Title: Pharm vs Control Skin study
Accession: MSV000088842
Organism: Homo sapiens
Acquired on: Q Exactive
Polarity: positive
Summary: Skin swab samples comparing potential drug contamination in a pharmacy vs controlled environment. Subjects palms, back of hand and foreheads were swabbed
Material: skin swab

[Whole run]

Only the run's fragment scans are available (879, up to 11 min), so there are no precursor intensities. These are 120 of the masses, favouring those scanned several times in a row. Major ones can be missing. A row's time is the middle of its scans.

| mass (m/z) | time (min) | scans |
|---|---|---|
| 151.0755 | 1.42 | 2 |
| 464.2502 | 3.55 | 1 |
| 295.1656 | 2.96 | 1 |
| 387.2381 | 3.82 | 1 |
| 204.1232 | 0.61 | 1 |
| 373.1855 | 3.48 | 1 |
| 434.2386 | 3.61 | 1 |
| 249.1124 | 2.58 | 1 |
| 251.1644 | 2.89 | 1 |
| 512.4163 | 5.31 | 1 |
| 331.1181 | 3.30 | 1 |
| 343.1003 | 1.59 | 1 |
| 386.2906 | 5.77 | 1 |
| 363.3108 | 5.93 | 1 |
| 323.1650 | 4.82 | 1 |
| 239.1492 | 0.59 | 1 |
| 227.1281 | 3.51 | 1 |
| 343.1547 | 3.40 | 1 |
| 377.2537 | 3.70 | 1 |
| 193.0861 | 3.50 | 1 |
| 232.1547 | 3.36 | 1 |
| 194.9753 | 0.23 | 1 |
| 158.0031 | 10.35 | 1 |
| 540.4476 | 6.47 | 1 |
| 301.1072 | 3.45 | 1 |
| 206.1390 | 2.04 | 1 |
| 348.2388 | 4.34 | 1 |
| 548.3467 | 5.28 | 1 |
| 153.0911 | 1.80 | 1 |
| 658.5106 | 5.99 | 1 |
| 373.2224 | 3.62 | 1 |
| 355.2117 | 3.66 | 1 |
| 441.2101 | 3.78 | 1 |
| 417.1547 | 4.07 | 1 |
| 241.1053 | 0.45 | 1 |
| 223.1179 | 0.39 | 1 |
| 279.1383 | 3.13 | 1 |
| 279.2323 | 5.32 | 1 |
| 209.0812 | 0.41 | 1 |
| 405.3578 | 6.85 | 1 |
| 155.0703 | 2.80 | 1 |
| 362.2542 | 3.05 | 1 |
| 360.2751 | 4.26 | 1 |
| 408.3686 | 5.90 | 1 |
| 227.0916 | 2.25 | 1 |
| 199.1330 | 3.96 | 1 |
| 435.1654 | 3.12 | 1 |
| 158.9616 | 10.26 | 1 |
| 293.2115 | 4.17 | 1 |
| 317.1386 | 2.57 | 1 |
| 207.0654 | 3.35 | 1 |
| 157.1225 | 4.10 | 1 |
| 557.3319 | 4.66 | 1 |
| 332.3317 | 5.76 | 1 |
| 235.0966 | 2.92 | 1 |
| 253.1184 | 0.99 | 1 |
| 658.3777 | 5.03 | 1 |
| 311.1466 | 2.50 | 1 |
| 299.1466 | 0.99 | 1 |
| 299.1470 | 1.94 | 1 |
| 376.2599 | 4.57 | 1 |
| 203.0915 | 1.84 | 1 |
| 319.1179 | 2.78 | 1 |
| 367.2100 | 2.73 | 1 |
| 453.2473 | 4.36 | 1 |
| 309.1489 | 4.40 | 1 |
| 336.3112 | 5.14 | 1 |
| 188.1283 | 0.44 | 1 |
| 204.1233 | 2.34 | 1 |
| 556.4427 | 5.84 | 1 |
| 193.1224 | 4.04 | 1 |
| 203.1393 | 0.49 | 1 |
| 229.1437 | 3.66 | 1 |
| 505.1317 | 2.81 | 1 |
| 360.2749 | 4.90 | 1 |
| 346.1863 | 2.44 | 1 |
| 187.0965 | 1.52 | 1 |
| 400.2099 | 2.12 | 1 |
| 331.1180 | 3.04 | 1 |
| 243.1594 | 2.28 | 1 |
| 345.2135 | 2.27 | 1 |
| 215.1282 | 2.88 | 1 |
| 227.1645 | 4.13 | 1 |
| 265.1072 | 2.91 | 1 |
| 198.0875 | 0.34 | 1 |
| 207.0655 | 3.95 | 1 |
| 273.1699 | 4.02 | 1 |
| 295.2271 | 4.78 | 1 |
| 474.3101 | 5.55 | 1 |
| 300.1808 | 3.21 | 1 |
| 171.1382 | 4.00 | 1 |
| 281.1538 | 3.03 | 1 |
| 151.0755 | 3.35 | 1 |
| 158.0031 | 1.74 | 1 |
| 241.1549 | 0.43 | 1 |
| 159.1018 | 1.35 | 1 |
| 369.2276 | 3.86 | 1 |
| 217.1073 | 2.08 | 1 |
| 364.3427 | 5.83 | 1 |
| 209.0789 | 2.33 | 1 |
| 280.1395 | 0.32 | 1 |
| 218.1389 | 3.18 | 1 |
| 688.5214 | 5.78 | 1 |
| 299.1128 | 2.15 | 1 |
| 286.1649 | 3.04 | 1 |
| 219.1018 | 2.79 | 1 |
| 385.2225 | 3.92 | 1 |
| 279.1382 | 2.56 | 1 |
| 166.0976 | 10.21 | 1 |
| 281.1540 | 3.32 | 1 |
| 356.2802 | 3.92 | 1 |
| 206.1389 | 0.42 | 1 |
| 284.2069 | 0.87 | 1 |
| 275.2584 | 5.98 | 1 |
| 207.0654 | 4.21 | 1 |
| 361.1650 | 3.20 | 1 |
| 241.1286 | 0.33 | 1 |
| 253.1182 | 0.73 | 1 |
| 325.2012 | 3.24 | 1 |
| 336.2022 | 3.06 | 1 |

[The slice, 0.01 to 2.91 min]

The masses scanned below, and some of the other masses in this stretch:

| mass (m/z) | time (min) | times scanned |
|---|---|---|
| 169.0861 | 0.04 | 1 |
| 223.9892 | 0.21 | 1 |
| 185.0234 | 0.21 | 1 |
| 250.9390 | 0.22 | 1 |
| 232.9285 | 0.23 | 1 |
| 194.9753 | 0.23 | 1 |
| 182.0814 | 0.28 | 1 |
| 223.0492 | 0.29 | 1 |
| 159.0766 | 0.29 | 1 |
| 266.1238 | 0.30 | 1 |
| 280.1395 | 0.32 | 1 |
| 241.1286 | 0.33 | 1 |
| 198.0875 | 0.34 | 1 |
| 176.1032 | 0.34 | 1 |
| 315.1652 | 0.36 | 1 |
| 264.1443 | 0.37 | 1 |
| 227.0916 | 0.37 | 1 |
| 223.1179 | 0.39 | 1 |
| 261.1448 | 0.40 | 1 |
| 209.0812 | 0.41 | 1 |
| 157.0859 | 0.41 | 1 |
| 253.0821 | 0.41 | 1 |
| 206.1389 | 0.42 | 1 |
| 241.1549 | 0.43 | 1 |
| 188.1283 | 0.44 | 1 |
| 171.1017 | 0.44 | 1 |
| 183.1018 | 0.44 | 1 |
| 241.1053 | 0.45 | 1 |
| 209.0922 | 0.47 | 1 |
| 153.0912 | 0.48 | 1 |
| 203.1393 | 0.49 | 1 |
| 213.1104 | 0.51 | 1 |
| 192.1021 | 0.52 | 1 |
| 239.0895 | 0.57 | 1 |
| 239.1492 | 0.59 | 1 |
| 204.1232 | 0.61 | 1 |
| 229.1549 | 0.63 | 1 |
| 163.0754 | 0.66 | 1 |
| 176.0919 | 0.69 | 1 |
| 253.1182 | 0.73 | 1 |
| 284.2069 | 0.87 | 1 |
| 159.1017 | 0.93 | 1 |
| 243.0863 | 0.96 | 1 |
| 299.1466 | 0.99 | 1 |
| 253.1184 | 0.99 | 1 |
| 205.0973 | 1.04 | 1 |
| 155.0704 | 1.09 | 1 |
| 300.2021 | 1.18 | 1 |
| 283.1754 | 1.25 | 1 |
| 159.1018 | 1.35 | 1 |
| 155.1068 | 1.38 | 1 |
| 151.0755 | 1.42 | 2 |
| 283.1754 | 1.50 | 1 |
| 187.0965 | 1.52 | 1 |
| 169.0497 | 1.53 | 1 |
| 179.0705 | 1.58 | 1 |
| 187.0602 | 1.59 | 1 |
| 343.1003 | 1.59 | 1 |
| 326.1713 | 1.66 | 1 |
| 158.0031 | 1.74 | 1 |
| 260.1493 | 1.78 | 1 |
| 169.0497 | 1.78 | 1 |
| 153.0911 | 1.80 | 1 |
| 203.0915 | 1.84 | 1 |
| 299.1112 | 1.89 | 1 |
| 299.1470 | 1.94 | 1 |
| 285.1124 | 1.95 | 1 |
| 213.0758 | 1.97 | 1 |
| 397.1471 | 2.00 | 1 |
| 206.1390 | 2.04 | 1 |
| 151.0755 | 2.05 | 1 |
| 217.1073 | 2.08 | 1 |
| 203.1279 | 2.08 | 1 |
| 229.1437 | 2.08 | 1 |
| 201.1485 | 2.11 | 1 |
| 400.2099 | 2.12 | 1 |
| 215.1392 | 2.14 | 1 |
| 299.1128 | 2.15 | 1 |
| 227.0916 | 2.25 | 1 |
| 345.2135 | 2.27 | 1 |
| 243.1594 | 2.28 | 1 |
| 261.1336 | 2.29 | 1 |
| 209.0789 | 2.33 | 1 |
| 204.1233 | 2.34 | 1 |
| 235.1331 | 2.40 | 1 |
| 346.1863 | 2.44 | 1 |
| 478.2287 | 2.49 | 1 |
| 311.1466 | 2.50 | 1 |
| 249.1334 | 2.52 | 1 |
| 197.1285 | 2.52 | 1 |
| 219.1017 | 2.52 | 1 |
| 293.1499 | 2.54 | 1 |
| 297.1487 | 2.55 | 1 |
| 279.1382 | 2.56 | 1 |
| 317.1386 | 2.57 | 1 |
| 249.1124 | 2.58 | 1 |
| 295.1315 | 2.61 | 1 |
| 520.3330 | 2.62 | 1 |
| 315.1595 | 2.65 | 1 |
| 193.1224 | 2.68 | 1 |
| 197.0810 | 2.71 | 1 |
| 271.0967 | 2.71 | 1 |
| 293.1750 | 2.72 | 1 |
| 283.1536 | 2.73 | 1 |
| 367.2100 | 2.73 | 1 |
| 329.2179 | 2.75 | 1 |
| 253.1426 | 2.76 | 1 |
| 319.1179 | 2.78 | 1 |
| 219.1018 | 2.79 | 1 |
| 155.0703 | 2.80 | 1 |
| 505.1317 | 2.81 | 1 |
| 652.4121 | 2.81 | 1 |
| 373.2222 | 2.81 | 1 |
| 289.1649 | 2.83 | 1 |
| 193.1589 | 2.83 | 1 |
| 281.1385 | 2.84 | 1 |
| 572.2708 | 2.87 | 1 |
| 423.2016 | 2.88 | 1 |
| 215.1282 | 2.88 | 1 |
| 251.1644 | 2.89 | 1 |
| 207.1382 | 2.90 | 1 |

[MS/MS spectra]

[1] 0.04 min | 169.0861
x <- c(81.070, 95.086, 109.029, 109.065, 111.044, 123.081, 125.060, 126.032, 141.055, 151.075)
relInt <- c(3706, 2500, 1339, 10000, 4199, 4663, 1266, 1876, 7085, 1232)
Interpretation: Composition C9H13O3+; not identified further.
Peak formulas, by exact mass:
81.070: C6H9+ loss of C3H4O3
95.086: C7H11+ loss of C2H2O3
109.029: C6H5O2+ loss of C3H8O
109.065: C7H9O+ loss of C2H4O2
111.044: C6H7O2+ loss of C3H6O
123.081: C8H11O+ loss of CH2O2
125.060: C7H9O2+ loss of C2H4O
126.032: C6H6O3+•
141.055: C7H9O3+ loss of C2H4
151.075: C9H11O2+ loss of H2O

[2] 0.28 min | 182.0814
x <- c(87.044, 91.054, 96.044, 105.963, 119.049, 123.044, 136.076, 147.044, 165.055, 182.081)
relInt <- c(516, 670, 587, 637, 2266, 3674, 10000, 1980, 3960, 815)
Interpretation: [M+H]+ of Tyrosine (C9H11NO3); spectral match. OC(=O)C(N)Cc1ccc(O)cc1. Compound class: Organic acids and derivatives > Carboxylic acids and derivatives.
Peak formulas, by exact mass:
91.054: C7H7+ loss of C2H5NO3
119.049: C8H7O+ loss of CH5NO2
123.044: C7H7O2+ loss of C2H5NO
136.076: C8H10NO+ loss of CH2O2
147.044: C9H7O2+ loss of H2O + NH3
165.055: C9H9O3+ loss of NH3
182.081: precursor

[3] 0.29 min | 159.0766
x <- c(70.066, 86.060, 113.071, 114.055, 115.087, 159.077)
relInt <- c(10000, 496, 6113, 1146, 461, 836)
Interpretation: Composition C6H11N2O3+; not identified further. Class: Carboxylic acids and derivatives.
Peak formulas, by exact mass:
70.066: C4H8N+ loss of C2H3NO3
86.060: C4H8NO+ loss of C2H3NO2
113.071: C5H9N2O+ loss of CH2O2
114.055: C5H8NO2+ loss of CH3NO
115.087: C5H11N2O+ loss of CO2
159.077: precursor

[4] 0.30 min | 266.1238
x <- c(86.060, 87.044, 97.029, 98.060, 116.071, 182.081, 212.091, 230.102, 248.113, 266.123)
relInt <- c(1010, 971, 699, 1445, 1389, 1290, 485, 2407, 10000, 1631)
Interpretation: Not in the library, but it fragments like a known compound (O=CC(NCC(O)CO)C(O)C(O)C(O)CO) offset by +12.0000 = +C. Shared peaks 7, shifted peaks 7. So [M+H]+ of C10H19NO7. Treat the relationship as a lead only.
Peak formulas, by exact mass:
86.060: C4H8NO+ loss of C6H12O6
97.029: C5H5O2+
98.060: C5H8NO+ loss of C5H12O6
116.071: C5H10NO2+ loss of C5H10O5
182.081: C9H12NO3+
212.091: C10H14NO4+ loss of 3 H2O
230.102: C10H16NO5+ loss of 2 H2O
248.113: C10H18NO6+ loss of H2O
266.123: precursor

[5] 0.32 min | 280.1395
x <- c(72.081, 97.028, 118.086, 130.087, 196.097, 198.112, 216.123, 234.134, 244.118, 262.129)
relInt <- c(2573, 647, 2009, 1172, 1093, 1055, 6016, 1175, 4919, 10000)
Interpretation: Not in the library, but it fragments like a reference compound (CC(C)(C)C(N)C(=O)OCC(=O)C(O)C(O)C(O)CO) offset by -14.0157 = -CH2. 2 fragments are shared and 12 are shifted. Formula C11H21NO7, [M+H]+. The link is tentative.
Peak formulas, by exact mass:
72.081: C4H10N+
97.028: C5H5O2+
118.086: C5H12NO2+ loss of C6H10O5
130.087: C6H12NO2+ loss of C5H10O5
196.097: C10H14NO3+
198.112: C10H16NO3+
216.123: C10H18NO4+ loss of CH2O2 + H2O
234.134: C10H20NO5+ loss of CH2O2
244.118: C11H18NO5+ loss of 2 H2O
262.129: C11H20NO6+ loss of H2O

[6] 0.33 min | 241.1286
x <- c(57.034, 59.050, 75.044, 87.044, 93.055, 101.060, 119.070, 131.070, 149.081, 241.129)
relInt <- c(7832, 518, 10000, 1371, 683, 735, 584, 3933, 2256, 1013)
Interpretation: C9H21O7+; most likely C9H20O7 as [M+H]+. No structure assigned. Class: Glycerolipids.
Peak formulas, by exact mass:
57.034: C3H5O+
59.050: C3H7O+ loss of C6H14O6
75.044: C3H7O2+ loss of C6H14O5
87.044: C4H7O2+
93.055: C3H9O3+ loss of C6H12O4
101.060: C5H9O2+
119.070: C5H11O3+ loss of C4H10O4
131.070: C6H11O3+
149.081: C6H13O4+ loss of C3H8O3
241.129: precursor
Structure candidates for C9H20O7 [M+H]+, most likely first:
0.24 OCC(O)COCC(O)COCC(O)CO
0.05 OCC(O)COCC(CO)OCC(O)CO
0.05 OCC(O)COCC(O)COC(CO)CO
0.04 OCC(CO)OCC(O)COC(CO)CO
0.03 OCC(CO)OCC(CO)OC(CO)CO
0.59 other

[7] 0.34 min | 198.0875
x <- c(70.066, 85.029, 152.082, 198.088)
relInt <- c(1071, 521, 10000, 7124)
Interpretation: C8H12N3O3+; most likely C8H11N3O3 as [M+H]+. No structure assigned. Class: Carboxylic acids and derivatives.
Peak formulas, by exact mass:
70.066: C4H8N+ loss of C4H4N2O3
85.029: C4H5O2+ loss of C4H7N3O
152.082: C7H10N3O+ loss of CH2O2
198.088: precursor
Structure candidates for C8H11N3O3 [M+H]+, most likely first:
0.46 N-Acetylhistidine, CC(=O)NC(Cc1cnc[nH]1)C(=O)O
0.54 other

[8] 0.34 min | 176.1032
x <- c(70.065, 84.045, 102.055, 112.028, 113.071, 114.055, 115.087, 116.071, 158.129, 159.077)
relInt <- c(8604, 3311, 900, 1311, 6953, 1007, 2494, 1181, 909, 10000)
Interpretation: Level 3: C6H13N3O3 | [M+H]+ | Citrulline or isomer | NC(=O)NCCCC(N)C(=O)O. (Organic acids and derivatives > Carboxylic acids and derivatives).
Peak formulas, by exact mass:
70.065: C4H8N+ loss of C2H6N2O3
113.071: C5H9N2O+ loss of CH5NO2
114.055: C5H8NO2+ loss of CH6N2O
115.087: C5H11N2O+ loss of CH3NO2
116.071: C5H10NO2+ loss of CH4N2O
159.077: C6H11N2O3+ loss of NH3

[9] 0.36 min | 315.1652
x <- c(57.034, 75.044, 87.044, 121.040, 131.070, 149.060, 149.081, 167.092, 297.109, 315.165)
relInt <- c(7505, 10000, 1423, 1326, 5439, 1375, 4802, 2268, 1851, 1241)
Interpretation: C12H27O9+; most likely C12H26O9 as [M+H]+. No structure assigned. Class: Glycerolipids.
Peak formulas, by exact mass:
57.034: C3H5O+
75.044: C3H7O2+
87.044: C4H7O2+
131.070: C6H11O3+
149.060: C9H9O2+
149.081: C6H13O4+ loss of C6H14O5
167.092: C6H15O5+ loss of C6H12O4
315.165: precursor
Structure candidates for C12H26O9 [M+H]+, most likely first:
0.24 OCC(O)COCC(O)COCC(O)COCC(O)CO
0.12 OCC(O)COCC(O)COCC(CO)OCC(O)CO
0.11 3-[2,3-bis(2,3-dihydroxypropoxy)propoxy]propane-1,2-diol, OCC(O)COCC(COCC(O)CO)OCC(O)CO
0.04 OCC(O)COC(CO)COCC(CO)OCC(O)CO
0.49 other

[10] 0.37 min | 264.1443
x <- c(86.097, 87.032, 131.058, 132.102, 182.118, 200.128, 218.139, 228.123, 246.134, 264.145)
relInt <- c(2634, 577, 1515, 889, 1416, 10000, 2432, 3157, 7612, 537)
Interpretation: Level 3: related to the [M+H]+ ion of a known compound, CC(C)(C)C(N)C(=O)OCC(=O)C(O)C(O)C(O)CO, with -CH2O (-30.0106 Da). (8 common, 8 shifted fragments) That gives C11H21NO6 ([M+H]+). The link is tentative.
Peak formulas, by exact mass:
86.097: C5H12N+ loss of C6H10O6
132.102: C6H14NO2+ loss of C5H8O4
182.118: C10H16NO2+
200.128: C10H18NO3+ loss of CH2O2 + H2O
218.139: C10H20NO4+ loss of CH2O2
228.123: C11H18NO4+ loss of 2 H2O
246.134: C11H20NO5+ loss of H2O
264.145: precursor

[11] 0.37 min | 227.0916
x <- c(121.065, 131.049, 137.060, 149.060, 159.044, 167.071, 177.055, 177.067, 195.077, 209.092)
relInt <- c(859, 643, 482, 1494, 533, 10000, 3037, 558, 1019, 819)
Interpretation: C11H15O5+; most likely C11H14O5 as [M+H]+. No structure assigned.
Peak formulas, by exact mass:
121.065: C8H9O+ loss of C3H6O4
131.049: C9H7O+
137.060: C8H9O2+ loss of C3H6O3
149.060: C9H9O2+ loss of C2H6O3
159.044: C10H7O2+
167.071: C9H11O3+ loss of C2H4O2
177.055: C10H9O3+

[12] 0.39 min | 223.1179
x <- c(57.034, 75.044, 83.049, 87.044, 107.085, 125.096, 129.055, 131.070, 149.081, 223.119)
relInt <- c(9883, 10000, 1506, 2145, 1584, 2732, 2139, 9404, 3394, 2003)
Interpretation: C9H19O6+; most likely C9H18O6 as [M+H]+. No structure assigned.
Peak formulas, by exact mass:
57.034: C3H5O+ loss of C6H14O5
75.044: C3H7O2+ loss of C6H12O4
83.049: C5H7O+
87.044: C4H7O2+ loss of C5H12O4
107.085: C8H11+
125.096: C8H13O+
129.055: C6H9O3+
131.070: C6H11O3+ loss of C3H8O3
149.081: C6H13O4+ loss of C3H6O2
223.119: precursor
Structure candidates for C9H18O6 [M+H]+, most likely first:
0.16 OCC(O)COCC1COC(CO)CO1
0.07 OCC(O)COCC(O)COCC1CO1 (in silico)
0.07 3-[3-hydroxy-2-(oxiran-2-ylmethoxy)propoxy]propane-1,2-diol, OCC(O)COCC(CO)OCC1CO1
0.04 OCC(O)COCC1COCC(CO)O1
0.66 other

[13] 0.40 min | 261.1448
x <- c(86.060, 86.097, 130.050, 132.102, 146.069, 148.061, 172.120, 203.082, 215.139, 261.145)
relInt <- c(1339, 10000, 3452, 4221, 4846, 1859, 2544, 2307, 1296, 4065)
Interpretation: C11H21N2O5+; most likely C11H20N2O5 as [M+H]+. No structure assigned. Class: Carboxylic acids and derivatives.
Peak formulas, by exact mass:
86.060: C4H8NO+ loss of C7H13NO4
86.097: C5H12N+ loss of C6H9NO5
130.050: C5H8NO3+ loss of C6H13NO2
132.102: C6H14NO2+ loss of C5H7NO3
148.061: C5H10NO4+ loss of C6H11NO
215.139: C10H19N2O3+ loss of CH2O2
261.145: precursor
Structure candidates for C11H20N2O5 [M+H]+, most likely first:
0.16 Leu-Glu, CC(C)CC(N)C(=O)NC(CCC(=O)O)C(=O)O
0.10 gamma-Glu-Ile, CCC(C)C(NC(=O)CCC(N)C(=O)O)C(=O)O
0.08 gamma-Glutamylleucine, CC(C)CC(NC(=O)CCC(N)C(=O)O)C(=O)O
0.06 Isoleucylglutamate, CCC(C)C(N)C(=O)NC(CCC(=O)O)C(=O)O
0.04 CCC(C)C(N)C(=O)OC(=O)CCC(N)C(=O)O
0.56 other

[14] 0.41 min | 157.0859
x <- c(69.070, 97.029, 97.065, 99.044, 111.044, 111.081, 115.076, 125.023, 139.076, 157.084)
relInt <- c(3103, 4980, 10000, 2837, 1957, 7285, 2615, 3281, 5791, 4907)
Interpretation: C8H13O3+; most likely C8H12O3 as [M+H]+. No structure assigned.
Peak formulas, by exact mass:
69.070: C5H9+ loss of C3H4O3
97.029: C5H5O2+ loss of C3H8O
97.065: C6H9O+ loss of C2H4O2
99.044: C5H7O2+ loss of C3H6O
111.044: C6H7O2+ loss of C2H6O
111.081: C7H11O+ loss of CH2O2
115.076: C6H11O2+ loss of C2H2O
139.076: C8H11O2+ loss of H2O

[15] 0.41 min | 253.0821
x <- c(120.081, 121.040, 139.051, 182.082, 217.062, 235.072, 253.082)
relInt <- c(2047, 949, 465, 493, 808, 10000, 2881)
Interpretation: C11H13N2O5+; most likely C11H12N2O5 as [M+H]+. No structure assigned. Class: Pyridines and derivatives.
Peak formulas, by exact mass:
120.081: C8H10N+ loss of C3H3NO5
121.040: C6H5N2O+ loss of C5H8O4
139.051: C6H7N2O2+ loss of C5H6O3
182.082: C9H12NO3+ loss of C2HNO2
217.062: C11H9N2O3+ loss of 2 H2O
235.072: C11H11N2O4+ loss of H2O
253.082: precursor
Structure candidates for C11H12N2O5 [M+H]+, most likely first:
0.15 O=C(O)CCCC(=O)Nc1ncccc1C(=O)O (in silico)
0.85 other

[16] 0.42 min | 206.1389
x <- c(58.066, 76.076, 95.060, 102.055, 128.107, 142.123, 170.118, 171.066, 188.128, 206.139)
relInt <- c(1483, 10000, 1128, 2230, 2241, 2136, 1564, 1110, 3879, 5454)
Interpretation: Tentative: Dexpanthenol (C9H19NO4, [M+H]+), CC(C)(CO)C(O)C(=O)NCCCO, or a close isomer. Class: Fatty Acyls.
Peak formulas, by exact mass:
58.066: C3H8N+ loss of C6H12O4
76.076: C3H10NO+ loss of C6H10O3
102.055: C4H8NO2+ loss of C5H12O2
142.123: C8H16NO+ loss of CH2O2 + H2O
170.118: C9H16NO2+ loss of 2 H2O
188.128: C9H18NO3+ loss of H2O
206.139: precursor

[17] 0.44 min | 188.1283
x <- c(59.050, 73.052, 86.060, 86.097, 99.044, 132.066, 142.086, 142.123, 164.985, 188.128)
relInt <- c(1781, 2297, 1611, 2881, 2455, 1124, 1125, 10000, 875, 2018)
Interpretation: Appears at about the same time as scan 16, and together they fit one molecule, C9H19NO4, as [M+H]+ there and [M+H-H2O]+ here. The ion is then C9H18NO3+.
Peak formulas, by exact mass:
59.050: C3H7O+ loss of C6H11NO2
86.060: C4H8NO+ loss of C5H10O2
86.097: C5H12N+ loss of C4H6O3
99.044: C5H7O2+ loss of C4H11NO
132.066: C5H10NO3+ loss of C4H8
142.086: C7H12NO2+ loss of C2H6O
142.123: C8H16NO+ loss of CH2O2
188.128: precursor

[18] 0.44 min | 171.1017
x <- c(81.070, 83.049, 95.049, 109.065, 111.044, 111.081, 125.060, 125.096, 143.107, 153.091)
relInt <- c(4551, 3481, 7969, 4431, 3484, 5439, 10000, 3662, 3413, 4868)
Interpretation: Composition C9H15O3+; not identified further.
Peak formulas, by exact mass:
81.070: C6H9+ loss of C3H6O3
83.049: C5H7O+ loss of C4H8O2
95.049: C6H7O+ loss of C3H8O2
109.065: C7H9O+ loss of C2H6O2
111.044: C6H7O2+ loss of C3H8O
111.081: C7H11O+ loss of C2H4O2
125.060: C7H9O2+ loss of C2H6O
125.096: C8H13O+ loss of CH2O2
143.107: C8H15O2+ loss of CO
153.091: C9H13O2+ loss of H2O

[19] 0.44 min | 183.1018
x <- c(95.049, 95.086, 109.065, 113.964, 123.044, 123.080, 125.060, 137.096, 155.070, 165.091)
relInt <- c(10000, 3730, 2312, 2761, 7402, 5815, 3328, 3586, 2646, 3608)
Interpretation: Composition C10H15O3+; not identified further.
Peak formulas, by exact mass:
95.049: C6H7O+ loss of C4H8O2
95.086: C7H11+ loss of C3H4O3
109.065: C7H9O+ loss of C3H6O2
123.044: C7H7O2+ loss of C3H8O
123.080: C8H11O+ loss of C2H4O2
125.060: C7H9O2+ loss of C3H6O
137.096: C9H13O+ loss of CH2O2
155.070: C8H11O3+ loss of C2H4
165.091: C10H13O2+ loss of H2O

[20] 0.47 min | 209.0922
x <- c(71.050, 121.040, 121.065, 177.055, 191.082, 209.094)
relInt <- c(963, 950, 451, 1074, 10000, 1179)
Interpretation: Composition C10H13N2O3+; not identified further.
Peak formulas, by exact mass:
71.050: C4H7O+ loss of C6H6N2O2
121.040: C6H5N2O+ loss of C4H8O2
121.065: C8H9O+ loss of C2H4N2O2
191.082: C10H11N2O2+ loss of H2O
209.094: precursor

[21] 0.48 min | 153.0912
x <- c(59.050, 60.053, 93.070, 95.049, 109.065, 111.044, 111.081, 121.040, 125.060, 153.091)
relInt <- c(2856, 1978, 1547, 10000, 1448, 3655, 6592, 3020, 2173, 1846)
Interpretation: Composition C9H13O2+; not identified further.
Peak formulas, by exact mass:
59.050: C3H7O+ loss of C6H6O
93.070: C7H9+ loss of C2H4O2
95.049: C6H7O+ loss of C3H6O
109.065: C7H9O+ loss of C2H4O
111.044: C6H7O2+ loss of C3H6
111.081: C7H11O+ loss of C2H2O
125.060: C7H9O2+ loss of C2H4
153.091: precursor

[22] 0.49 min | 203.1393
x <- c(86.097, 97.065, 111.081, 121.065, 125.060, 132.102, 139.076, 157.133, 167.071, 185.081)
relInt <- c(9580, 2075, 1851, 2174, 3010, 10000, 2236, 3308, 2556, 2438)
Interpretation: C9H19N2O3+; most likely C9H18N2O3 as [M+H]+. No structure assigned. Class: Carboxylic acids and derivatives.
Peak formulas, by exact mass:
86.097: C5H12N+ loss of C4H7NO3
97.065: C6H9O+ loss of C3H10N2O2
111.081: C7H11O+ loss of C2H8N2O2
121.065: C8H9O+
125.060: C7H9O2+
132.102: C6H14NO2+ loss of C3H5NO
139.076: C8H11O2+
157.133: C8H17N2O+ loss of CH2O2
Structure candidates for C9H18N2O3 [M+H]+, most likely first:
0.46 Ala-Leu, CC(C)CC(NC(=O)C(C)N)C(=O)O
0.24 Ala-Ile, CCC(C)C(NC(=O)C(C)N)C(=O)O
0.30 other

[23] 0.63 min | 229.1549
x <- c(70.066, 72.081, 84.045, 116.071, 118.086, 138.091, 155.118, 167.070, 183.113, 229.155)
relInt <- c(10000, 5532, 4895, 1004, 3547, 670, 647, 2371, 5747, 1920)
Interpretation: C11H21N2O3+; most likely C11H20N2O3 as [M+H]+. No structure assigned. Class: Carboxylic acids and derivatives.
Peak formulas, by exact mass:
70.066: C4H8N+ loss of C7H13NO3
72.081: C4H10N+ loss of C7H11NO3
84.045: C4H6NO+ loss of C7H15NO2
116.071: C5H10NO2+ loss of C6H11NO
118.086: C5H12NO2+ loss of C6H9NO
138.091: C8H12NO+ loss of C3H9NO2
155.118: C8H15N2O+ loss of C3H6O2
183.113: C9H15N2O2+ loss of C2H6O
229.155: precursor

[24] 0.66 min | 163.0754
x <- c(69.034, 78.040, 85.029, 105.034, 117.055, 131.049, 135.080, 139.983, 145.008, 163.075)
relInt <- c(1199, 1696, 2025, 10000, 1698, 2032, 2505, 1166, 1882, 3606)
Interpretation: C10H11O2+; most likely C10H10O2 as [M+H]+. No structure assigned.
Peak formulas, by exact mass:
69.034: C4H5O+ loss of C6H6O
85.029: C4H5O2+ loss of C6H6
105.034: C7H5O+ loss of C3H6O
131.049: C9H7O+ loss of CH4O
135.080: C9H11O+ loss of CO
163.075: precursor
Structure candidates for C10H10O2 [M+H]+, most likely first:
0.28 Benzoylacetone, CC(=O)CC(=O)c1ccccc1
0.05 1,4-bis(ethenyl)-3,8-dioxatricyclo[5.1.0.02,4]oct-5-ene, C=CC12C=CC3OC3(C=C)C1O2
0.05 tricyclo[5.2.1.02,6]dec-4-ene-3,8-dione, O=C1CC2CC1C1C=CC(=O)C21
0.62 other

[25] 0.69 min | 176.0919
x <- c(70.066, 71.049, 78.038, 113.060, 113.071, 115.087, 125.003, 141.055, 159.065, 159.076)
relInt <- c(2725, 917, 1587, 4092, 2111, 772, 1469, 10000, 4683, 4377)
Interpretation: Composition C7H14NO4+; not identified further.
Peak formulas, by exact mass:
71.049: C4H7O+ loss of C3H7NO3
113.060: C6H9O2+ loss of CH5NO2
141.055: C7H9O3+ loss of H2O + NH3
159.065: C7H11O4+ loss of NH3

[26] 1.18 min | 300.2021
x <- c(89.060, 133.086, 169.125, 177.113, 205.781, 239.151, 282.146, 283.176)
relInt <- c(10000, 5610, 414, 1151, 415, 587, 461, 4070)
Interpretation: Hexaethylene glycol, OCCOCCOCCOCCOCCOCCO; C12H26O7, [M+NH4]+. No standard was run. Class: Organooxygen compounds.
Peak formulas, by exact mass:
89.060: C4H9O2+
133.086: C6H13O3+
283.176: C12H27O7+ loss of NH3
Structure candidates for C12H26O7 [M+NH4]+, most likely first:
0.93 Hexaethylene glycol, OCCOCCOCCOCCOCCOCCO
0.07 other

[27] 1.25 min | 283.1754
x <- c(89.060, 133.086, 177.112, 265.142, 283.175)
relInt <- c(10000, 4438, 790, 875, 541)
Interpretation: Elutes with scan 26, and together they fit one molecule, C12H26O7, as [M+NH4]+ there and [M+H]+ here. The ion is then C12H27O7+.
Peak formulas, by exact mass:
89.060: C4H9O2+ loss of C8H18O5
133.086: C6H13O3+ loss of C6H14O4
177.112: C8H17O4+ loss of C4H10O3
283.175: precursor

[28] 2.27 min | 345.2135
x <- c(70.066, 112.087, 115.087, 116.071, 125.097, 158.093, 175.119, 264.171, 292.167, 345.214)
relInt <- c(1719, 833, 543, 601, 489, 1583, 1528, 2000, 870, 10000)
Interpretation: C15H29N4O5+; most likely C15H28N4O5 as [M+H]+. No structure assigned. Class: Carboxylic acids and derivatives.
Peak formulas, by exact mass:
70.066: C4H8N+
112.087: C5H10N3+
115.087: C5H11N2O+
116.071: C5H10NO2+
125.097: C8H13O+
158.093: C6H12N3O2+ loss of C9H17NO3
175.119: C6H15N4O2+ loss of C9H14O3
264.171: C14H22N3O2+
292.167: C15H22N3O3+ loss of 2 H2O + NH3
345.214: precursor
Structure candidates for C15H28N4O5 [M+H]+, most likely first:
0.18 N=C(N)NCCCC(NC(=O)CCCCCCCC(=O)O)C(=O)O (in silico)
0.82 other

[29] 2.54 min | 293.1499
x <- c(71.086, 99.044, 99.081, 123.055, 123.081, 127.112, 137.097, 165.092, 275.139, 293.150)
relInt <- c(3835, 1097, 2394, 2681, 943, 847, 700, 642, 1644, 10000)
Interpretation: Ion formula probably C15H21N2O4+.
Peak formulas, by exact mass:
71.086: C5H11+
99.044: C5H7O2+ loss of C10H14N2O2
99.081: C6H11O+ loss of C9H10N2O3
123.055: C6H7N2O+ loss of C9H14O3
123.081: C8H11O+ loss of C7H10N2O3
127.112: C8H15O+ loss of C7H6N2O3
137.097: C9H13O+ loss of C6H8N2O3
165.092: C10H13O2+ loss of C5H8N2O2
275.139: C15H19N2O3+ loss of H2O
293.150: precursor

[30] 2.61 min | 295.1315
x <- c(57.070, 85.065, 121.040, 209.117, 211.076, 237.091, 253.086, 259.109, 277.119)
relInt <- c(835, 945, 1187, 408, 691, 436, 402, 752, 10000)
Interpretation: Fragments with one fitting formula: 85.065 C5H9O+, 57.070 C4H9+.

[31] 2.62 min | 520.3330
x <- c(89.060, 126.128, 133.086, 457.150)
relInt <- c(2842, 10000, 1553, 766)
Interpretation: Composition C22H50NO12+; not identified further. Class: Organooxygen compounds. A better scan would help confirm this.
Peak formulas, by exact mass:
89.060: C4H9O2+
133.086: C6H13O3+

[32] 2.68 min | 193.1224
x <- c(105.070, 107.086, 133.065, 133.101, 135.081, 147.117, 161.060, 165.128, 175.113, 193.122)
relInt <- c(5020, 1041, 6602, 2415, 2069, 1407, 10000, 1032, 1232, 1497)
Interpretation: Composition C12H17O2+; not identified further.
Peak formulas, by exact mass:
105.070: C8H9+ loss of C4H8O2
107.086: C8H11+ loss of C4H6O2
133.065: C9H9O+ loss of C3H8O
133.101: C10H13+ loss of C2H4O2
135.081: C9H11O+ loss of C3H6O
147.117: C11H15+ loss of CH2O2
165.128: C11H17O+ loss of CO
175.113: C12H15O+ loss of H2O
193.122: precursor

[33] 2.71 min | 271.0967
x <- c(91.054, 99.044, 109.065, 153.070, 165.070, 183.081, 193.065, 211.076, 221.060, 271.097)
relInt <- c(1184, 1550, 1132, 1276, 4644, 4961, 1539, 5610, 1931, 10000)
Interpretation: [M+H]+ of C16H14O4; a weak lead is COc1cc(C=Cc2ccc(O)c(C=O)c2)ccc1O or something close to it. Class: Stilbenes.
Peak formulas, by exact mass:
91.054: C7H7+ loss of C9H8O4
99.044: C5H7O2+ loss of C11H8O2
109.065: C7H9O+ loss of C9H6O3
153.070: C12H9+ loss of C4H6O4
165.070: C13H9+ loss of C3H6O4
183.081: C13H11O+ loss of C3H4O3
193.065: C14H9O+ loss of C2H6O3
211.076: C14H11O2+ loss of C2H4O2
221.060: C15H9O2+
271.097: precursor
Structure candidates for C16H14O4 [M+H]+, most likely first:
0.12 COc1cc(C=Cc2ccc(O)c(C=O)c2)ccc1O
0.05 COc1cc(C=Cc2ccc(O)cc2)cc(C=O)c1O (in silico)
0.83 other

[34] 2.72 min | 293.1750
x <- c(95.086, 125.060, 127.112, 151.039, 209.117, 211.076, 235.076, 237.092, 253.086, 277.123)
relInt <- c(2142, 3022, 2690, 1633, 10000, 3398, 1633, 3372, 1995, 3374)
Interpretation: Ion formula probably C17H25O4+. This ion alone may not settle the call.
Peak formulas, by exact mass:
95.086: C7H11+ loss of C10H14O4
125.060: C7H9O2+ loss of C10H16O2
127.112: C8H15O+ loss of C9H10O3
151.039: C8H7O3+ loss of C9H18O
209.117: C12H17O3+ loss of C5H8O

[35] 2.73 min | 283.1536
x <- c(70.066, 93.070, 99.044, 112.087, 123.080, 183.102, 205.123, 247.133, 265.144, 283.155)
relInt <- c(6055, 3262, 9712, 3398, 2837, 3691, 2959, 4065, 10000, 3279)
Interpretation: Losses from the precursor: H2O to 265.144, 2 H2O to 247.133. Fragments with one fitting formula: 123.080 C8H11O+, 112.087 C5H10N3+, 99.044 C5H7O2+, 93.070 C7H9+, 70.066 C4H8N+. Often a marker: 70.066 (proline immonium); isomers are possible.

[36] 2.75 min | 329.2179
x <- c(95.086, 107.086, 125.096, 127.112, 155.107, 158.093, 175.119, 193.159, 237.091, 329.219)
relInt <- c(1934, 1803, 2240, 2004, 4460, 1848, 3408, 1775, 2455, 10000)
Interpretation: C15H29N4O4+; most likely C15H28N4O4 as [M+H]+. No structure assigned. A better scan would help confirm this.
Peak formulas, by exact mass:
95.086: C7H11+
107.086: C8H11+
125.096: C8H13O+
127.112: C8H15O+
155.107: C9H15O2+ loss of C6H14N4O2
158.093: C6H12N3O2+ loss of C9H17NO2
175.119: C6H15N4O2+ loss of C9H14O2
193.159: C13H21O+ loss of C2H8N4O3
329.219: precursor

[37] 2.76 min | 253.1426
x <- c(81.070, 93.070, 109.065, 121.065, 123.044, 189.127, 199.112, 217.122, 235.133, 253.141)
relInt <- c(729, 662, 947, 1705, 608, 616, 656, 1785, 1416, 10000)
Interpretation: Losses from the precursor: H2O to 235.133, 2 H2O to 217.122, 3 H2O to 199.112, CH2O2 + H2O to 189.127. Fragments with one fitting formula: 123.044 C7H7O2+, 121.065 C8H9O+, 109.065 C7H9O+, 93.070 C7H9+, 81.070 C6H9+.

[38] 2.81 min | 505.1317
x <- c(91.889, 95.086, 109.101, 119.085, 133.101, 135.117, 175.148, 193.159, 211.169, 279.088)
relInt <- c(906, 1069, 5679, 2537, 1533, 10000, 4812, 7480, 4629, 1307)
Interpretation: Ion formula probably C22H26NaO12+.
Peak formulas, by exact mass:
95.086: C7H11+
109.101: C8H13+
119.085: C9H11+
133.101: C10H13+
135.117: C10H15+
175.148: C13H19+
193.159: C13H21O+

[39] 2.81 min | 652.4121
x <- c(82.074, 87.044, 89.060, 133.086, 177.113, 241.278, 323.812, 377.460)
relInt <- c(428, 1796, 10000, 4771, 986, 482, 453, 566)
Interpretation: [M+NH4]+ of C28H58O15, probably HO-PEG14-OH, OCCOCCOCCOCCOCCOCCOCCOCCOCCOCCOCCOCCOCCOCCO. Class: Organooxygen compounds.
Peak formulas, by exact mass:
87.044: C4H7O2+
89.060: C4H9O2+
133.086: C6H13O3+
177.113: C8H17O4+
Structure candidates for C28H58O15 [M+NH4]+, most likely first:
0.85 HO-PEG14-OH, OCCOCCOCCOCCOCCOCCOCCOCCOCCOCCOCCOCCOCCOCCO
0.15 other

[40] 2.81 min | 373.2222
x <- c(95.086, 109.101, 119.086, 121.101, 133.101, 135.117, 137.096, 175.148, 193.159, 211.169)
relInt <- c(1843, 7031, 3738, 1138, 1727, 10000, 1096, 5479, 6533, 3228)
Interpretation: C19H33O7+; most likely C19H32O7 as [M+H]+. No structure assigned. Class: Fatty Acyls.
Peak formulas, by exact mass:
95.086: C7H11+
109.101: C8H13+
119.086: C9H11+
121.101: C9H13+
133.101: C10H13+
135.117: C10H15+
137.096: C9H13O+
175.148: C13H19+ loss of C6H14O7
193.159: C13H21O+ loss of C6H12O6
211.169: C13H23O2+ loss of C6H10O5
Structure candidates for C19H32O7 [M+H]+, most likely first:
0.12 CC1=CC(=O)CC(C)(C)C1CCC(C)OC1OC(CO)C(O)C(O)C1O
0.88 other

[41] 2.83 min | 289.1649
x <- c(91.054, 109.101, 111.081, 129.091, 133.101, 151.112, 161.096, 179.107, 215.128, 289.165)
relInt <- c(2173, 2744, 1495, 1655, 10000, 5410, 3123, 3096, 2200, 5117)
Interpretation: A weak lead: MG 11:2;O2, C14H24O6, [M+H]+.
Peak formulas, by exact mass:
91.054: C7H7+
109.101: C8H13+ loss of C6H12O6
111.081: C7H11O+ loss of C7H14O5
129.091: C7H13O2+ loss of C7H12O4
133.101: C10H13+
151.112: C10H15O+ loss of C4H10O5
161.096: C11H13O+
179.107: C11H15O2+
215.128: C11H19O4+ loss of C3H6O2
289.165: precursor

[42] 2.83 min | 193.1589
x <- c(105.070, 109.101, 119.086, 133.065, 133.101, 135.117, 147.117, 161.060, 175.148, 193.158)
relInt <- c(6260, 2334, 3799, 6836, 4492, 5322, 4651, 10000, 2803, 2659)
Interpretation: Composition C13H21O+; not identified further.
Peak formulas, by exact mass:
105.070: C8H9+ loss of C5H12O
109.101: C8H13+ loss of C5H8O
119.086: C9H11+ loss of C4H10O
133.101: C10H13+ loss of C3H8O
135.117: C10H15+ loss of C3H6O
147.117: C11H15+ loss of C2H6O
175.148: C13H19+ loss of H2O
193.158: precursor

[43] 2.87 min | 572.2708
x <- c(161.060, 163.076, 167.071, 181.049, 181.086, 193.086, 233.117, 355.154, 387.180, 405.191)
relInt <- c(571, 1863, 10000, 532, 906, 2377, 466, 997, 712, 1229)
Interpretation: [M+NH4]+ of C27H38O12; a weak lead is Ssioriside, COc1cc(CC(CO)C(COC2OCC(O)C(O)C2O)Cc2cc(OC)c(O)c(OC)c2)cc(OC)c1O or something close to it. Class: Lignan glycosides.
Peak formulas, by exact mass:
161.060: C10H9O2+
163.076: C10H11O2+
167.071: C9H11O3+
181.049: C9H9O4+
181.086: C10H13O3+
193.086: C11H13O3+
233.117: C14H17O3+
405.191: C22H29O7+ loss of C5H13NO5

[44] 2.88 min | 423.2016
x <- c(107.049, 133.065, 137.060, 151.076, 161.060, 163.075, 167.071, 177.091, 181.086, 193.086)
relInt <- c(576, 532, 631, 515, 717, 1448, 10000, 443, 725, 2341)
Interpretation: Tentatively 5,5'-Dimethoxysecoisolariciresinol, COc1cc(CC(CO)C(CO)Cc2cc(OC)c(O)c(OC)c2)cc(OC)c1O (C22H30O8, [M+H]+). Class: Dibenzylbutane lignans.
Peak formulas, by exact mass:
107.049: C7H7O+
133.065: C9H9O+
137.060: C8H9O2+
151.076: C9H11O2+
161.060: C10H9O2+
163.075: C10H11O2+
167.071: C9H11O3+
177.091: C11H13O2+
181.086: C10H13O3+
193.086: C11H13O3+
Structure candidates for C22H30O8 [M+H]+, most likely first:
0.56 5,5'-Dimethoxysecoisolariciresinol, COc1cc(CC(CO)C(CO)Cc2cc(OC)c(O)c(OC)c2)cc(OC)c1O
0.04 COc1cc(CC(O)C(O)CC(O)CCc2cc(OC)c(O)c(OC)c2)ccc1O
0.40 other

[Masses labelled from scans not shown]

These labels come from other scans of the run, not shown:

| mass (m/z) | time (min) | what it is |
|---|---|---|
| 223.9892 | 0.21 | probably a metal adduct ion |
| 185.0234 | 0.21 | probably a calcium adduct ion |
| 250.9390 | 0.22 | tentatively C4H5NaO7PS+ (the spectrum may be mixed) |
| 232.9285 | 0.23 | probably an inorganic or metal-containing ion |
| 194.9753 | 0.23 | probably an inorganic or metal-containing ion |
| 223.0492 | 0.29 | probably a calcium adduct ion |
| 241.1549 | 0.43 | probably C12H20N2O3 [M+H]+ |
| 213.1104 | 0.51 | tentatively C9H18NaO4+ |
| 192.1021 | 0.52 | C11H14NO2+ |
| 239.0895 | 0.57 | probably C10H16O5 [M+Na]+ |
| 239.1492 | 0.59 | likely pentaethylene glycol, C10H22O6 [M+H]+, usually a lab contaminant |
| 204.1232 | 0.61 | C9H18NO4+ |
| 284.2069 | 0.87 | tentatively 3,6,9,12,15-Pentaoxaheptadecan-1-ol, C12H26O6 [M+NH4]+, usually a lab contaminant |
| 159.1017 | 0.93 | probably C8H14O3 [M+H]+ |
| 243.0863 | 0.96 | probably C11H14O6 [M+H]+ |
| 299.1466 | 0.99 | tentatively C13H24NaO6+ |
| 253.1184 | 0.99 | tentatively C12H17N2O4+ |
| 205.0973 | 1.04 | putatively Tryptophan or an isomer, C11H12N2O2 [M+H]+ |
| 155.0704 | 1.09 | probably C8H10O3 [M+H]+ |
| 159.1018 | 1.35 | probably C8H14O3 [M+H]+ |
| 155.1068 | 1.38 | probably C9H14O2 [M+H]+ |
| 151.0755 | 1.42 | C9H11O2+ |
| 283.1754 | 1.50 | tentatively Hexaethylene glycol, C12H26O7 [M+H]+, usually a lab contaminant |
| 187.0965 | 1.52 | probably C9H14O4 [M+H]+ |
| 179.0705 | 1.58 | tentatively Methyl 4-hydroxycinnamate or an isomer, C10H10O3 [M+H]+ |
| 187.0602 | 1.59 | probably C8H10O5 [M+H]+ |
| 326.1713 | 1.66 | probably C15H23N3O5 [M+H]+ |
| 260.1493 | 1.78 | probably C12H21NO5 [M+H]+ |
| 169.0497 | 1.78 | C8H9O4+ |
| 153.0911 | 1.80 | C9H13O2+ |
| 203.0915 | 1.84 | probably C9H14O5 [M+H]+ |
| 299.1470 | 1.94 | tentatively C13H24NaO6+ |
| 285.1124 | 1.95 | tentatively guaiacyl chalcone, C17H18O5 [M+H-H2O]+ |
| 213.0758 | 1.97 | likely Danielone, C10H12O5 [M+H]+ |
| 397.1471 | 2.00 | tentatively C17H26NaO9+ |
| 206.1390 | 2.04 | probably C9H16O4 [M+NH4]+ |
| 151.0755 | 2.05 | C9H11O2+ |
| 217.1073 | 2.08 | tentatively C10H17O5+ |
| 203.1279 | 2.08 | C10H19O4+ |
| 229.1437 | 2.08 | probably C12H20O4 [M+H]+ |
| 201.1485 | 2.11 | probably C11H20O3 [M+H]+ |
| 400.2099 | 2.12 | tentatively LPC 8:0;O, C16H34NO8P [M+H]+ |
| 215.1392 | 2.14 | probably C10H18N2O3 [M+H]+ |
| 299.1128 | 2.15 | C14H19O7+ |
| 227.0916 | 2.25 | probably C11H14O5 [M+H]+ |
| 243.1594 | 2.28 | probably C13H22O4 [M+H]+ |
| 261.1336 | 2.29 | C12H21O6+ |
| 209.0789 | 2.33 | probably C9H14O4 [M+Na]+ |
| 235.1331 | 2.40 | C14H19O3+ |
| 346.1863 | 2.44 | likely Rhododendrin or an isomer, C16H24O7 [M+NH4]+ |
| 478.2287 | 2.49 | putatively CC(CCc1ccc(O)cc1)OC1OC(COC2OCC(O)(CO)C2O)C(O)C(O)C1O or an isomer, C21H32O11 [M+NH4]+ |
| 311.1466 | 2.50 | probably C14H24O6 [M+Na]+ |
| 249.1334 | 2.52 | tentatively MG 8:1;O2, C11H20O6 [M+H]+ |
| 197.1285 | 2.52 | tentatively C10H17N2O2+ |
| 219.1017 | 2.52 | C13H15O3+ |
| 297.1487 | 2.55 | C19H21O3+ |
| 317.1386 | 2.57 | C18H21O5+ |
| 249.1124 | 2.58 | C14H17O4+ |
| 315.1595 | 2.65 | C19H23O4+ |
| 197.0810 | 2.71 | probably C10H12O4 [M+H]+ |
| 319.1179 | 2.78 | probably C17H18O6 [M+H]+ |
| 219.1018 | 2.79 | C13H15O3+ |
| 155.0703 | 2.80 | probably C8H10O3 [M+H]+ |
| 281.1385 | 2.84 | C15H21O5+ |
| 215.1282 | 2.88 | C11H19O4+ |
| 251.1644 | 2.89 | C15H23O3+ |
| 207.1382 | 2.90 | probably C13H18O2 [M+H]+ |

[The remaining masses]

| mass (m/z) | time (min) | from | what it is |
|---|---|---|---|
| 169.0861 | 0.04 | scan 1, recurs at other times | C9H13O3+ (perhaps background, or a peak's tail) |
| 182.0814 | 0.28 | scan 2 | putatively Tyrosine, C9H11NO3 [M+H]+ |
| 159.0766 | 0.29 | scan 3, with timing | probably [M+H-NH3]+ of the molecule that gives 176.1032 (tentatively Citrulline or an isomer) |
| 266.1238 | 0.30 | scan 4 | probably C10H19NO7 [M+H]+ |
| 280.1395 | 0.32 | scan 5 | probably C11H21NO7 [M+H]+ |
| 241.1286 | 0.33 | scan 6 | probably C9H20O7 [M+H]+ |
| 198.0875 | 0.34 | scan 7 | probably C8H11N3O3 [M+H]+ |
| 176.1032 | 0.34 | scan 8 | tentatively Citrulline or an isomer, C6H13N3O3 [M+H]+ |
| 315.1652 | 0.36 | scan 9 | probably C12H26O9 [M+H]+ |
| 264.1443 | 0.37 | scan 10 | probably C11H21NO6 [M+H]+ |
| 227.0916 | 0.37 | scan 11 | probably C11H14O5 [M+H]+ |
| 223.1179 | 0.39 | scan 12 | probably C9H18O6 [M+H]+ |
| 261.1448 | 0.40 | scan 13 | probably C11H20N2O5 [M+H]+ |
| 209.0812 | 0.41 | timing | probably [M+H-H2O]+ of the molecule that gives 227.0916 (C11H14O5) |
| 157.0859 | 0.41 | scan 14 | probably C8H12O3 [M+H]+ |
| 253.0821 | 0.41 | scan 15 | probably C11H12N2O5 [M+H]+ |
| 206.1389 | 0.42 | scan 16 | tentatively Dexpanthenol or an isomer, C9H19NO4 [M+H]+ |
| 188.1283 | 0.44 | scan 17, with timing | probably [M+H-H2O]+ of the molecule that gives 206.1389 (tentatively Dexpanthenol or an isomer) |
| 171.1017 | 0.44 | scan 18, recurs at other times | C9H15O3+ (perhaps background, or a peak's tail) |
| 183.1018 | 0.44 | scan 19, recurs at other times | C10H15O3+ (perhaps background, or a peak's tail) |
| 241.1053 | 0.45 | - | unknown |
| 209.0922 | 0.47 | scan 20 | C10H13N2O3+ |
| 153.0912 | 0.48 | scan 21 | C9H13O2+ |
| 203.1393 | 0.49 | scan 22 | probably C9H18N2O3 [M+H]+ |
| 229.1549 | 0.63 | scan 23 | probably C11H20N2O3 [M+H]+ |
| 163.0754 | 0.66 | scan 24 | probably C10H10O2 [M+H]+ |
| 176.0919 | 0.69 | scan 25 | C7H14NO4+ |
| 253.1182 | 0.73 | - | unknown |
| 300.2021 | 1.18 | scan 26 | Hexaethylene glycol, C12H26O7 [M+NH4]+, usually a lab contaminant |
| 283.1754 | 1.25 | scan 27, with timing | probably [M+H]+ of the molecule that gives 300.2021 (Hexaethylene glycol), usually a lab contaminant |
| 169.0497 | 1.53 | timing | probably [M+H-H2O]+ of the molecule that gives 187.0602 (C8H10O5) |
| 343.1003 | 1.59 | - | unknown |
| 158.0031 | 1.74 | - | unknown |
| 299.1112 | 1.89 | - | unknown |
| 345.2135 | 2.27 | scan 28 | probably C15H28N4O5 [M+H]+ |
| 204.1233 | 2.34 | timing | probably [M+NH4]+ of the molecule that gives 209.0789 (C9H14O4) |
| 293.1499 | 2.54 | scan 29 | tentatively C15H21N2O4+ |
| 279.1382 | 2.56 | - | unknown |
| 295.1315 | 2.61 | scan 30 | unknown |
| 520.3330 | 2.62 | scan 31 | probably C22H50NO12+ |
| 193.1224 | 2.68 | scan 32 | C12H17O2+ |
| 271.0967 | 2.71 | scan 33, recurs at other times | tentatively COc1cc(C=Cc2ccc(O)c(C=O)c2)ccc1O or an isomer, C16H14O4 [M+H]+ (perhaps background, or a peak's tail) |
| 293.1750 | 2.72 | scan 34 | tentatively C17H25O4+ |
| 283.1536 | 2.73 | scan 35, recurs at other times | unknown (perhaps background, or a peak's tail) |
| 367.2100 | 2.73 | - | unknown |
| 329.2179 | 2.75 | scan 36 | probably C15H28N4O4 [M+H]+ |
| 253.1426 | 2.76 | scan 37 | unknown |
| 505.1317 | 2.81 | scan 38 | tentatively C22H26NaO12+ |
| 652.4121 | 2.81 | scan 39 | likely HO-PEG14-OH, C28H58O15 [M+NH4]+, usually a lab contaminant |
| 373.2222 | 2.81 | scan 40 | probably C19H32O7 [M+H]+ |
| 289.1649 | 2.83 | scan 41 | tentatively MG 11:2;O2, C14H24O6 [M+H]+ |
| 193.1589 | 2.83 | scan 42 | C13H21O+ |
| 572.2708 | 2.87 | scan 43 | tentatively Ssioriside or an isomer, C27H38O12 [M+NH4]+ |
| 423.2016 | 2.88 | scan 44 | tentatively 5,5'-Dimethoxysecoisolariciresinol, C22H30O8 [M+H]+ |

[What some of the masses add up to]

- At 0.34 min, 2 masses probably come from one molecule, tentatively Citrulline or an isomer (C6H13N3O3): 176.1032 [M+H]+ and 159.0766 [M+H-NH3]+.
- At 0.37 min, 2 masses probably come from one molecule, C11H14O5: 227.0916 [M+H]+ and 209.0812 [M+H-H2O]+.
- At 0.42 min, 2 masses probably come from one molecule, tentatively Dexpanthenol or an isomer (C9H19NO4): 206.1389 [M+H]+ and 188.1283 [M+H-H2O]+.
- At 1.18 min, 2 masses probably come from one molecule, Hexaethylene glycol (C12H26O7), usually a lab contaminant: 300.2021 [M+NH4]+ and 283.1754 [M+H]+.
- At 1.59 min, 2 masses probably come from one molecule, C8H10O5: 187.0602 [M+H]+ and 169.0497 [M+H-H2O]+.
- At 2.33 min, 2 masses probably come from one molecule, C9H14O4: 209.0789 [M+Na]+ and 204.1233 [M+NH4]+.